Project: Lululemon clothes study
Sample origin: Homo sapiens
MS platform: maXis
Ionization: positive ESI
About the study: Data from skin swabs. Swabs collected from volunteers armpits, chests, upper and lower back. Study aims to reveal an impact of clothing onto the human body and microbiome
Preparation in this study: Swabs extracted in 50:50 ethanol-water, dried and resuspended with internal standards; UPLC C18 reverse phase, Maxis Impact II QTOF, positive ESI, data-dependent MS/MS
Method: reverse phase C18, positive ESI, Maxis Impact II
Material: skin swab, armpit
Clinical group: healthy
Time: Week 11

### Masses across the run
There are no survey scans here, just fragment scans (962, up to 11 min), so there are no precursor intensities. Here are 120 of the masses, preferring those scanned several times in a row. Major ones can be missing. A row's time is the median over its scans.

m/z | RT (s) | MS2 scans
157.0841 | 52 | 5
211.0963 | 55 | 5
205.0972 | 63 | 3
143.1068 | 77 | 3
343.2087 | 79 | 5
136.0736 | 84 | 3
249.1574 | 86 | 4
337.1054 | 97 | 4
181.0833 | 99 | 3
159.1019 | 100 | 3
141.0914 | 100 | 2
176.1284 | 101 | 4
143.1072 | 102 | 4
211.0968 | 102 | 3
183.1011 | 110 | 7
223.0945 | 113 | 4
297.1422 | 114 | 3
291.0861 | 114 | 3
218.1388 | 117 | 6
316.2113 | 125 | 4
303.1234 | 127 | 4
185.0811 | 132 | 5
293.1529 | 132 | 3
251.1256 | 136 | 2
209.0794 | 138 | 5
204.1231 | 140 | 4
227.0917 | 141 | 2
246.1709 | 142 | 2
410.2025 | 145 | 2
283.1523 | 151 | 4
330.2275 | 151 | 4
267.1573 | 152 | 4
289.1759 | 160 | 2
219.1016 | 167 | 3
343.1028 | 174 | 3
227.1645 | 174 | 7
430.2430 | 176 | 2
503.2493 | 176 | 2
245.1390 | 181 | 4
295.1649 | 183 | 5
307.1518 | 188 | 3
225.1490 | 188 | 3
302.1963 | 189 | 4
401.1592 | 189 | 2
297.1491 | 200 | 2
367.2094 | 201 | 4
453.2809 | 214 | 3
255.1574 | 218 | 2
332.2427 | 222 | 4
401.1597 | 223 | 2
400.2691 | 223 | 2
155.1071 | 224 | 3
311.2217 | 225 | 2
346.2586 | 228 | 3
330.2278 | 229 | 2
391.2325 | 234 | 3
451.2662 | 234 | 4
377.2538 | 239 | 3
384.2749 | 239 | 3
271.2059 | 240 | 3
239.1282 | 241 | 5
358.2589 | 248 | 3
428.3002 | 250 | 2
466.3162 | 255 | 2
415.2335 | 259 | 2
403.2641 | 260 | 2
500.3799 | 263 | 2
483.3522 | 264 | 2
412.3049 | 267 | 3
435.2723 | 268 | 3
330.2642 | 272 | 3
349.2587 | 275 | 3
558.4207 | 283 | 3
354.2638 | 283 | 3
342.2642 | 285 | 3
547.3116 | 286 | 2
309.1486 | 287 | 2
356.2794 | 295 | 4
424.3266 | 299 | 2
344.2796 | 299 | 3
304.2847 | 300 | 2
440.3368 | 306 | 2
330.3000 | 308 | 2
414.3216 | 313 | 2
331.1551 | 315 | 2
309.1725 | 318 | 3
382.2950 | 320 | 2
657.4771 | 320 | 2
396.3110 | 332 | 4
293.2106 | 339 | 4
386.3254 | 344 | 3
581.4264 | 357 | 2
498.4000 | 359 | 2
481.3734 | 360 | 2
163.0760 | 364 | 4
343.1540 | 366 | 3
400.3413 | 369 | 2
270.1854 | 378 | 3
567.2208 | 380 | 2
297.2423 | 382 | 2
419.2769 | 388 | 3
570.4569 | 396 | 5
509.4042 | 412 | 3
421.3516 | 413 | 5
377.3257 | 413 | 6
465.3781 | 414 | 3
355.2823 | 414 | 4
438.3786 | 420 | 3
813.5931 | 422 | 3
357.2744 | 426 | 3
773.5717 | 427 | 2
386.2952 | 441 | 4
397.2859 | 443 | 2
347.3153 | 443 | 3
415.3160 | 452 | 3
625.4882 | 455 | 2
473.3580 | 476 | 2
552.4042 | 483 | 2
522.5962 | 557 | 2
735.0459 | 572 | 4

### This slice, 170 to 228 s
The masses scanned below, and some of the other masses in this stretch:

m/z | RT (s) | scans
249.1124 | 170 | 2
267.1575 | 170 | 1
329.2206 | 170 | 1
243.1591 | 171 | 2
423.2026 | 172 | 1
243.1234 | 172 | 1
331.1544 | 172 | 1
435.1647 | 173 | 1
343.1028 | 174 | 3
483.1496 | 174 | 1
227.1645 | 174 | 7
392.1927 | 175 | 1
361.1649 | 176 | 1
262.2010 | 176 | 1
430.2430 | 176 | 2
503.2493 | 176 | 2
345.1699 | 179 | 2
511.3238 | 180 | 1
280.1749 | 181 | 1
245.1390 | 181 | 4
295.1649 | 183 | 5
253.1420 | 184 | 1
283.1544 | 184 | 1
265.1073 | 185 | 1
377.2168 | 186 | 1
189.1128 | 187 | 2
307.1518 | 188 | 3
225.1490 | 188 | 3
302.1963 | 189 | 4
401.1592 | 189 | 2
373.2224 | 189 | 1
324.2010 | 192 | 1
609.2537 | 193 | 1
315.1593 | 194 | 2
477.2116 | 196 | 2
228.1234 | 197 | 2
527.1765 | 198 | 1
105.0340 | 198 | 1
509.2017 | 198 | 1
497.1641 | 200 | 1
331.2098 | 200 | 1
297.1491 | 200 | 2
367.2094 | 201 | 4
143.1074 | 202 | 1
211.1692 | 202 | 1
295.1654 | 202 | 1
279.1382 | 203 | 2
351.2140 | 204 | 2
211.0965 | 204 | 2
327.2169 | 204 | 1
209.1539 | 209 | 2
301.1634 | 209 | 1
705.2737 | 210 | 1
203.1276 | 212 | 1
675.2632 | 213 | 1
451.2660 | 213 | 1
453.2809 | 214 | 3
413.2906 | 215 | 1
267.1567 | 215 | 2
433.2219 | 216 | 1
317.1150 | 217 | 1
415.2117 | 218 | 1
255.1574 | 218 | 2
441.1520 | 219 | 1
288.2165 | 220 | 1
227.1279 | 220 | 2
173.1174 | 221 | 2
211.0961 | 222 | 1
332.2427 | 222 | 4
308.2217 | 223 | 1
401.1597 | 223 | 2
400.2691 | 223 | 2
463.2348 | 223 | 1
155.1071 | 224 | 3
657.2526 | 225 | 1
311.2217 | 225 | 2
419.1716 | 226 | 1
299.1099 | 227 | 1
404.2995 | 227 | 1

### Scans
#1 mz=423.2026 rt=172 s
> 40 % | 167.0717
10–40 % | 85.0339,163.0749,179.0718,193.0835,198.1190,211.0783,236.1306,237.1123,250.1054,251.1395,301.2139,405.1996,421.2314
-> Best ion formula, uncertain: C22H31O8+. This scan alone may not settle the call. Much of the strong signal is not assigned to this ion.

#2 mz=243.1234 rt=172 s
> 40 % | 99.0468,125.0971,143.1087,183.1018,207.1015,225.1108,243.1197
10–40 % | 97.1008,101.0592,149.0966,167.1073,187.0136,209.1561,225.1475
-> Mass differences fit 2 H2O to 207.1015, C2H4O2 to 183.1018. Fragments with one fitting formula: 97.1008 C7H13+.

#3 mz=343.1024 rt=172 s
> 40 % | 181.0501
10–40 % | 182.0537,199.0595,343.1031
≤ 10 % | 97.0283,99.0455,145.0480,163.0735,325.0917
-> Composition C15H19O9+; not identified further.
Peak assignments: 97.0283 C5H5O2+ | 99.0455 C5H7O2+ | 145.0480 C6H9O4+ | 163.0735 C10H11O2+ | 181.0501 C9H9O4+ | 199.0595 C9H11O5+ | 325.0917 C15H17O8+ (H2O lost) | 343.1031 C15H19O9+ precursor

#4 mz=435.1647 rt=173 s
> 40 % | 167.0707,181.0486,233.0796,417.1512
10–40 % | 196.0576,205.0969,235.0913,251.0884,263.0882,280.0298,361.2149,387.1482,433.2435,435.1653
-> Best ion formula, uncertain: C22H27O9+. This scan alone may not settle the call. Much of the strong signal is not assigned to this ion.

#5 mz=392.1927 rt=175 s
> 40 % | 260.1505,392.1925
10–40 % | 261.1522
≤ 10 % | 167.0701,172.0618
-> C18H26N5O5+; most likely C18H25N5O5 as [M+H]+. No structure assigned. Class: Purine nucleosides.
Peak assignments: 167.0701 C9H11O3+ | 260.1505 C13H18N5O+ | 392.1925 C18H26N5O5+ precursor
Structure candidates for C18H25N5O5 [M+H]+, most likely first: CCCCCC(O)c1cnc2c3ncn(C4OC(CO)C(O)C4O)c3ncn12 (in silico): 0.19 | CCCCCC(O)C#Cc1nc(N)c2ncn(C3OC(CO)C(O)C3O)c2n1: 0.12 | other: 0.69

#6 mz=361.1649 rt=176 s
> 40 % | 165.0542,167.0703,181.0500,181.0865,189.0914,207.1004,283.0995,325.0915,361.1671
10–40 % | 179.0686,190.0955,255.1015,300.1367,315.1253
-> C20H25O6+; most likely C20H24O6 as [M+H]+. No structure assigned.
Peak assignments: 165.0542 C9H9O3+ | 167.0703 C9H11O3+ | 179.0686 C10H11O3+ | 181.0500 C9H9O4+ | 181.0865 C10H13O3+ | 189.0914 C12H13O2+ | 207.1004 C12H15O3+ | 255.1015 C16H15O3+ | 283.0995 C17H15O4+ | 315.1253 C18H19O5+ (C2H6O lost) | 361.1671 C20H25O6+ precursor

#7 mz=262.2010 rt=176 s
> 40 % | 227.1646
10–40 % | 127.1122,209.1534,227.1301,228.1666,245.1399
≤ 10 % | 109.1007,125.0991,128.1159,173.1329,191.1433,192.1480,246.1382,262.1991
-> C13H28NO4+; most likely C13H24O4 as [M+NH4]+. No structure assigned.
Peak assignments: 109.1007 C8H13+ | 127.1122 C8H15O+ | 173.1329 C13H17+ | 191.1433 C13H19O+ | 209.1534 C13H21O2+ (2 H2O + NH3 lost) | 227.1646 C13H23O3+ (H2O + NH3 lost) | 262.1991 C13H28NO4+ precursor

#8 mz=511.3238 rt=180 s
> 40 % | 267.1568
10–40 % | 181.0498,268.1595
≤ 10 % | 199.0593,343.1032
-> Appears at about the same time as scan 7, and the two masses fit one molecule, C13H24O4, as [M+NH4]+ there and [2M+Na]+ here. That would make the ion C26H48NaO8+.
Peak assignments: 181.0498 C9H9O4+

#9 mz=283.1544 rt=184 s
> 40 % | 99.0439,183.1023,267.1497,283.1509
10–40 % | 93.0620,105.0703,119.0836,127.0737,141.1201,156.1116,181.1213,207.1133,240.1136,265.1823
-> Best ion formula, uncertain: C15H23O5+.

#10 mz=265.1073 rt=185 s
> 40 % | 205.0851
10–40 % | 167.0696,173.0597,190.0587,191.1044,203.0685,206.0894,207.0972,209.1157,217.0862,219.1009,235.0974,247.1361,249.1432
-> Composition C14H17O5+; not identified further.
Peak assignments: 167.0696 C9H11O3+ (C5H6O2 lost) | 173.0597 C11H9O2+ (C3H8O3 lost) | 203.0685 C12H11O3+ (C2H6O2 lost) | 205.0851 C12H13O3+ (C2H4O2 lost) | 209.1157 C12H17O3+ (C2O2 lost) | 217.0862 C13H13O3+ (CH4O2 lost) | 219.1009 C13H15O3+ (CH2O2 lost) | 235.0974 C13H15O4+ (CH2O lost)

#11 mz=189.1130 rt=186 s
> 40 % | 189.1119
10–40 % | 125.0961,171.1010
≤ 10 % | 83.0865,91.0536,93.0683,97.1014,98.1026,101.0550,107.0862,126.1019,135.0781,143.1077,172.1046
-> [M+H]+ of Azelaic acid (C9H16O4); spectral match. O=C(O)CCCCCCCC(=O)O. Class: Lipids and lipid-like molecules / Fatty Acyls.
Peak assignments: 83.0865 C6H11+ | 91.0536 C7H7+ | 93.0683 C7H9+ | 97.1014 C7H13+ (C2H4O4 lost) | 107.0862 C8H11+ | 125.0961 C8H13O+ (CH2O2 + H2O lost) | 143.1077 C8H15O2+ (CH2O2 lost) | 171.1010 C9H15O3+ (H2O lost) | 189.1119 C9H17O4+ precursor

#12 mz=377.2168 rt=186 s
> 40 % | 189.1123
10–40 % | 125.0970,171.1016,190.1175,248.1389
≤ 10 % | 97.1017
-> Appears at about the same time as scan 11, and together they fit one molecule, C9H16O4, as [M+H]+ there and [2M+H]+ here. So this ion is probably C18H33O8+.
Peak assignments: 97.1017 C7H13+ | 125.0970 C8H13O+ | 171.1016 C9H15O3+ | 189.1123 C9H17O4+

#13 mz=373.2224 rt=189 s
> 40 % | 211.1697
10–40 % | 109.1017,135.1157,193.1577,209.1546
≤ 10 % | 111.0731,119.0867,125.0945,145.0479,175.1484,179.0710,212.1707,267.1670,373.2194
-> C19H33O7+; most likely C19H32O7 as [M+H]+. No structure assigned.
Peak assignments: 109.1017 C8H13+ | 119.0867 C9H11+ | 125.0945 C8H13O+ | 135.1157 C10H15+ | 145.0479 C6H9O4+ | 175.1484 C13H19+ | 179.0710 C10H11O3+ | 193.1577 C13H21O+ | 209.1546 C13H21O2+ | 211.1697 C13H23O2+ | 373.2194 C19H33O7+ precursor

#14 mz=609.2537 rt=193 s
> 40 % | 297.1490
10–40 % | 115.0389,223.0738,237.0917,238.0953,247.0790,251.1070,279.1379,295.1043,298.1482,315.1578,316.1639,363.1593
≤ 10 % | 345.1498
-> C30H41O13+; most likely C30H40O13 as [M+H]+. No structure assigned.
Peak assignments: 115.0389 C5H7O3+ | 223.0738 C15H11O2+ | 237.0917 C16H13O2+ | 247.0790 C10H15O7+ | 251.1070 C17H15O2+ | 279.1379 C19H19O2+ | 295.1043 C11H19O9+ | 297.1490 C19H21O3+ | 315.1578 C19H23O4+

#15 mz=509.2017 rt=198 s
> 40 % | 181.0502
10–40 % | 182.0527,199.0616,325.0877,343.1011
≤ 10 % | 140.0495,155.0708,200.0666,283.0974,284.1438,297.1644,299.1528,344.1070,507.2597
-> C25H33O11+; most likely C25H32O11 as [M+H]+. No structure assigned. Class: Tannins.
Peak assignments: 155.0708 C8H11O3+ | 181.0502 C9H9O4+ | 199.0616 C9H11O5+ | 283.0974 C17H15O4+ | 297.1644 C23H21+ | 343.1011 C15H19O9+

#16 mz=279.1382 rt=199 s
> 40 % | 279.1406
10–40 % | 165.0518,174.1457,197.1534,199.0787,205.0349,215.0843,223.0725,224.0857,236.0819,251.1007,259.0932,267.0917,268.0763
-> Best ion formula, uncertain: C19H19O2+. This ion alone may not settle the call. Much of the strong signal is not assigned to this ion.

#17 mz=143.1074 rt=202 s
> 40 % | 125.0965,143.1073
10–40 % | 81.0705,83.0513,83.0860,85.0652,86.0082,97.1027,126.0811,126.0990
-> C8H15O2+; most likely C8H14O2 as [M+H]+. No structure assigned.
Peak assignments: 81.0705 C6H9+ (C2H6O2 lost) | 83.0860 C6H11+ (C2H4O2 lost) | 85.0652 C5H9O+ (C3H6O lost) | 97.1027 C7H13+ (CH2O2 lost) | 125.0965 C8H13O+ (H2O lost) | 143.1073 C8H15O2+ precursor
Structure candidates for C8H14O2 [M+H]+, most likely first: gamma-Octanolactone, CCCCC1CCC(=O)O1: 0.21 | CCCC1CCCC(=O)O1: 0.14 | other: 0.65

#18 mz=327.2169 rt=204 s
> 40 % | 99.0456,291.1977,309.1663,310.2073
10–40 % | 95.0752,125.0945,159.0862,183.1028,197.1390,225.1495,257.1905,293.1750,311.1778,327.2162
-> Best ion formula, uncertain: C18H31O5+. This scan alone may not settle the call.

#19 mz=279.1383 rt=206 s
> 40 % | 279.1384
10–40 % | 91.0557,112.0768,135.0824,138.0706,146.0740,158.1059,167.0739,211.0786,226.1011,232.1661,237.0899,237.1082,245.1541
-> Mass differences fit C3H6 to 237.0899.

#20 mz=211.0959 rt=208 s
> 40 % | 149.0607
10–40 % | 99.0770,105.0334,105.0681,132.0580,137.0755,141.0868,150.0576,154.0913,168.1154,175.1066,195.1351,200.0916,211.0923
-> C11H15O4+; most likely C11H14O4 as [M+H]+. No structure assigned. This scan alone may not settle the call.
Peak assignments: 105.0334 C7H5O+ | 105.0681 C8H9+ | 149.0607 C9H9O2+ (C2H6O2 lost)
Structure candidates for C11H14O4 [M+H]+, most likely first: 2-(2-Hydroxyethoxy)ethyl benzoate, O=C(OCCOCCO)c1ccccc1: 0.16 | other: 0.84

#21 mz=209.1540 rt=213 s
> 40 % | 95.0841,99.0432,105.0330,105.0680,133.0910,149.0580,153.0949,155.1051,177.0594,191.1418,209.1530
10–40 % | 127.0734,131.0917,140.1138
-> Best ion formula, uncertain: C13H21O2+.
Peak assignments: 95.0841 C7H11+ | 99.0432 C5H7O2+ | 105.0330 C7H5O+ | 155.1051 C9H15O2+ (C4H6 lost) | 191.1418 C13H19O+ (H2O lost) | 209.1530 C13H21O2+ precursor

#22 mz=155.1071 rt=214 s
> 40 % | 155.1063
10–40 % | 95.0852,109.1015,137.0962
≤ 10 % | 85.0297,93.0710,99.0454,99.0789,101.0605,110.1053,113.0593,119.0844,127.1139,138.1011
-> Composition C9H15O2+; not identified further.
Peak assignments: 85.0297 C4H5O2+ (C5H10 lost) | 93.0710 C7H9+ (C2H6O2 lost) | 95.0852 C7H11+ (C2H4O2 lost) | 99.0454 C5H7O2+ (C4H8 lost) | 99.0789 C6H11O+ (C3H4O lost) | 101.0605 C5H9O2+ (C4H6 lost) | 109.1015 C8H13+ (CH2O2 lost) | 113.0593 C6H9O2+ (C3H6 lost) | 119.0844 C9H11+ (2 H2O lost) | 137.0962 C9H13O+ (H2O lost) | 155.1063 C9H15O2+ precursor

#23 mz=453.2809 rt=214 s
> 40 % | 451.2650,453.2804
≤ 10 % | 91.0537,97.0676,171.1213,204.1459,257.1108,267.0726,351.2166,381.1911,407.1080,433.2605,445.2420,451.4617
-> Best ion formula, uncertain: C23H42NaO7+. This spectrum alone may not be enough to confirm it.

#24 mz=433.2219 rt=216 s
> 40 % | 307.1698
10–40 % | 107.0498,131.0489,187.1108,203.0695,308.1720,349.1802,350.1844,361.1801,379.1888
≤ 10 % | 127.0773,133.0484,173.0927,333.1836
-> C24H33O7+; most likely C24H32O7 as [M+H]+. No structure assigned.
Peak assignments: 107.0498 C7H7O+ | 131.0489 C9H7O+ | 133.0484 C5H9O4+ | 187.1108 C13H15O+ | 203.0695 C12H11O3+ | 307.1698 C21H23O2+ | 333.1836 C23H25O2+ | 349.1802 C23H25O3+ | 361.1801 C24H25O3+ | 379.1888 C24H27O4+ (3 H2O lost)

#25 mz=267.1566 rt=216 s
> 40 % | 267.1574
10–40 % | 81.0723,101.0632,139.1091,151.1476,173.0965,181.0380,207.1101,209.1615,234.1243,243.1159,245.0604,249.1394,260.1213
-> Best ion formula, uncertain: C15H23O4+. This scan alone may not settle the call. Much of the strong signal is not assigned to this ion.

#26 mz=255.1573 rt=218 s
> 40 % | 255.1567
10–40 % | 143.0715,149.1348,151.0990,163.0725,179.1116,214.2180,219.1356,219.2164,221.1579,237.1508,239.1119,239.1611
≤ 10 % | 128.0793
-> Composition C12H24NaO4+; not identified further. This ion alone may not settle the call.

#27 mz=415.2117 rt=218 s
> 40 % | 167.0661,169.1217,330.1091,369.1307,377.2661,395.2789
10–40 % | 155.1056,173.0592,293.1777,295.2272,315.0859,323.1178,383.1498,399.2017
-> Composition C24H31O6+; not identified further. This ion alone may not settle the call. Much of the strong signal is not assigned to this ion.

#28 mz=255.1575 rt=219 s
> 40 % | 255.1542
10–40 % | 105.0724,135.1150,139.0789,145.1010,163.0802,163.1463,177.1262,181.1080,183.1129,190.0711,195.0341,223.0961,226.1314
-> Composition C12H24NaO4+; not identified further. This ion alone may not settle the call.

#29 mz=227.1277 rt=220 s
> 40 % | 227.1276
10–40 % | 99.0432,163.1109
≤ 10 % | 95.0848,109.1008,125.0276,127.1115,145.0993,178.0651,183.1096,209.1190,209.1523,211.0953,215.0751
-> Composition C12H19O4+; not identified further.
Peak assignments: 95.0848 C7H11+ | 99.0432 C5H7O2+ | 109.1008 C8H13+ | 127.1115 C8H15O+ | 163.1109 C11H15O+ (CH2O2 + H2O lost) | 209.1190 C12H17O3+ (H2O lost) | 211.0953 C11H15O4+ (CH4 lost) | 227.1276 C12H19O4+ precursor

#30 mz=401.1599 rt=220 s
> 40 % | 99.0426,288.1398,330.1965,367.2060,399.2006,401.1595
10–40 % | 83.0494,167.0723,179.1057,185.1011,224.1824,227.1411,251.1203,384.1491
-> Best ion formula, uncertain: C22H25O7+. This scan alone may not settle the call. Much of the strong signal is not assigned to this ion.

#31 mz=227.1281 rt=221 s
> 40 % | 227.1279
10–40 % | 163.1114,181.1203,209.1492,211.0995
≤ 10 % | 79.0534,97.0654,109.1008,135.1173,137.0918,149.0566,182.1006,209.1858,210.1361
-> Best ion formula, uncertain: C12H19O4+.

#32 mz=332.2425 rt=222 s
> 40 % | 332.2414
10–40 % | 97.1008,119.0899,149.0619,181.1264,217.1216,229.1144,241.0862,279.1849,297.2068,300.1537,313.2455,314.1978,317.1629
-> Best ion formula, uncertain: C17H34NO5+. This scan alone may not settle the call. Much of the strong signal is not assigned to this ion.

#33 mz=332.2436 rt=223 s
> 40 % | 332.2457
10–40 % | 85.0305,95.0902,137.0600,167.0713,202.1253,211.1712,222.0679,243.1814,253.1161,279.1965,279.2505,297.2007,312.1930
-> Best ion formula, uncertain: C17H34NO5+. This scan alone may not settle the call.

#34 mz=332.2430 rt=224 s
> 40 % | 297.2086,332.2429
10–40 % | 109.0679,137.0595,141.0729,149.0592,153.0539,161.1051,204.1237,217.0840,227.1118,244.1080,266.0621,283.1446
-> Best ion formula, uncertain: C17H34NO5+. This scan alone may not settle the call. Much of the strong signal is not assigned to this ion.

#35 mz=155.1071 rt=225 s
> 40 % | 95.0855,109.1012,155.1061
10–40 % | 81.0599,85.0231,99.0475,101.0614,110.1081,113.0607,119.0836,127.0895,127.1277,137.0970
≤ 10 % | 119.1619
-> C9H15O2+; most likely C9H14O2 as [M+H]+. No structure assigned.
Peak assignments: 95.0855 C7H11+ (C2H4O2 lost) | 101.0614 C5H9O2+ (C4H6 lost) | 109.1012 C8H13+ (CH2O2 lost) | 113.0607 C6H9O2+ (C3H6 lost) | 137.0970 C9H13O+ (H2O lost) | 155.1061 C9H15O2+ precursor

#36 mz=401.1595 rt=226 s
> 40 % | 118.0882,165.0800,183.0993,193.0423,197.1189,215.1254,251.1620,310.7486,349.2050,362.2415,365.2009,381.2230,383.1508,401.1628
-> Best ion formula, uncertain: C22H25O7+. This scan alone may not settle the call. Much of the strong signal is not assigned to this ion.

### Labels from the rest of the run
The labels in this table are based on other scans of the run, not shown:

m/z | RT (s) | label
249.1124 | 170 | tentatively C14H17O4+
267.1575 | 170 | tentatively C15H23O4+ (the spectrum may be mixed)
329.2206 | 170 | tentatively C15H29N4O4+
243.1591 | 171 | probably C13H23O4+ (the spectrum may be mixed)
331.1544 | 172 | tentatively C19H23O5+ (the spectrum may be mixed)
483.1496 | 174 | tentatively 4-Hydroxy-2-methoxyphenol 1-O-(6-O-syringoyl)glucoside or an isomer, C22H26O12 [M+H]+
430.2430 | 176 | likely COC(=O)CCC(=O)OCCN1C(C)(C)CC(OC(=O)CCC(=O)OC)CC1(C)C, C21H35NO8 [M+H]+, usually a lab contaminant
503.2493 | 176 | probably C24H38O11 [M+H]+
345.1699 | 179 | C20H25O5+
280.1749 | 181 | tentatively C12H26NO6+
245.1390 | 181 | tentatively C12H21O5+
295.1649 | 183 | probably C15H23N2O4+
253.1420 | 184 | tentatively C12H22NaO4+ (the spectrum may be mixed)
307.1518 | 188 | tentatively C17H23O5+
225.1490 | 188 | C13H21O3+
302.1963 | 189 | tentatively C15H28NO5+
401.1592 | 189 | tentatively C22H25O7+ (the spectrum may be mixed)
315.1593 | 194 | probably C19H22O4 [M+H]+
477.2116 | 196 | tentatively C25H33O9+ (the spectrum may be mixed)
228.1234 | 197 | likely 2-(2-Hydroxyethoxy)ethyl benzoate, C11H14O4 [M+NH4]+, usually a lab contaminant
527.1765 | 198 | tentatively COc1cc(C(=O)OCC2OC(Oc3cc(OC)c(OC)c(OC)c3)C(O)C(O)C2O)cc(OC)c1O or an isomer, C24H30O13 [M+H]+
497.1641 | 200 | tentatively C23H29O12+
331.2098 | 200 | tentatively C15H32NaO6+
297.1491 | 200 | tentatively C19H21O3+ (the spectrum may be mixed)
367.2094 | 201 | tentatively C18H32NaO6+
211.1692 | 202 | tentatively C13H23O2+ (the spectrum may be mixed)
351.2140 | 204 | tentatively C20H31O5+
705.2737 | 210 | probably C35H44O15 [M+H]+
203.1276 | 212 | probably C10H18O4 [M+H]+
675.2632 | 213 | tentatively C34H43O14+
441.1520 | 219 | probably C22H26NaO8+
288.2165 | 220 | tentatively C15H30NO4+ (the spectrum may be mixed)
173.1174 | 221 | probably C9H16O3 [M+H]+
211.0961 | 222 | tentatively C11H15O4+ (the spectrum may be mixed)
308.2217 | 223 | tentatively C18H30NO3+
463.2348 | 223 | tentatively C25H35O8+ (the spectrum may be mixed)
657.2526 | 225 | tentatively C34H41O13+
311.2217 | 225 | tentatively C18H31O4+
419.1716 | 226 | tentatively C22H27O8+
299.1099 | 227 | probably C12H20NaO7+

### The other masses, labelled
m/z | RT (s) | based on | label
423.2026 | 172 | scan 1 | tentatively C22H31O8+ (the spectrum may be mixed)
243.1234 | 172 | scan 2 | unassigned
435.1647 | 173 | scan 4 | tentatively C22H27O9+ (the spectrum may be mixed)
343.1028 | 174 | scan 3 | C15H19O9+
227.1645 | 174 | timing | probably [M+H-H2O]+ of the molecule that gives 262.2010 (C13H24O4)
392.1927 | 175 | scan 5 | probably C18H25N5O5 [M+H]+
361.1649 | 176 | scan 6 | probably C20H24O6 [M+H]+
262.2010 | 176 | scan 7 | probably C13H24O4 [M+NH4]+
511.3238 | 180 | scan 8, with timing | probably [2M+Na]+ of the molecule that gives 262.2010 (C13H24O4)
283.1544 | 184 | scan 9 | tentatively C15H23O5+
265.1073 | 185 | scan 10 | C14H17O5+
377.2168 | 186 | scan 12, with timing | probably [2M+H]+ of the molecule that gives 189.1128 (putatively Azelaic acid)
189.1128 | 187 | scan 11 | putatively Azelaic acid, C9H16O4 [M+H]+
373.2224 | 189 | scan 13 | probably C19H32O7 [M+H]+
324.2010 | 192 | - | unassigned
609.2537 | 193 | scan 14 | probably C30H40O13 [M+H]+
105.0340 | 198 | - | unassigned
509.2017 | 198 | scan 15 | probably C25H32O11 [M+H]+
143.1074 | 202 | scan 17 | probably C8H14O2 [M+H]+
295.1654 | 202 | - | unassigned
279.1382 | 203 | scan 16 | tentatively C19H19O2+ (the spectrum may be mixed)
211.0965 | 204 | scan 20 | probably C11H14O4 [M+H]+
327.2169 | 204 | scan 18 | tentatively C18H31O5+
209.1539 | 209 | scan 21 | tentatively C13H21O2+
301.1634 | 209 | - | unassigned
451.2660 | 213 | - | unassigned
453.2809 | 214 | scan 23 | tentatively C23H42NaO7+
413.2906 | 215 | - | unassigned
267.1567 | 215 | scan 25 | tentatively C15H23O4+ (the spectrum may be mixed)
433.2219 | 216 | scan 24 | probably C24H32O7 [M+H]+
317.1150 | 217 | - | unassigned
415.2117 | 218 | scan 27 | probably C24H31O6+ (the spectrum may be mixed)
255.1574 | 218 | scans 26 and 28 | probably C12H24NaO4+
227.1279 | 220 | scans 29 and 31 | C12H19O4+
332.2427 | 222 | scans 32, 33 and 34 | tentatively C17H34NO5+ (the spectrum may be mixed)
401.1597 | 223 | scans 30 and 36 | tentatively C22H25O7+ (the spectrum may be mixed)
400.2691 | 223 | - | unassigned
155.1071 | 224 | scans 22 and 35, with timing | probably [M+H-H2O]+ of the molecule that gives 173.1174 (C9H16O3)
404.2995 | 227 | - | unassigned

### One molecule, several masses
- At 176 s, 3 masses probably come from one molecule, C13H24O4: 262.2010 [M+NH4]+, 227.1645 [M+H-H2O]+ and 511.3238 [2M+Na]+.
- At 187 s, 2 masses probably come from one molecule, putatively Azelaic acid (C9H16O4): 189.1128 [M+H]+ and 377.2168 [2M+H]+.
- At 221 s, 2 masses probably come from one molecule, C9H16O3: 173.1174 [M+H]+ and 155.1071 [M+H-H2O]+.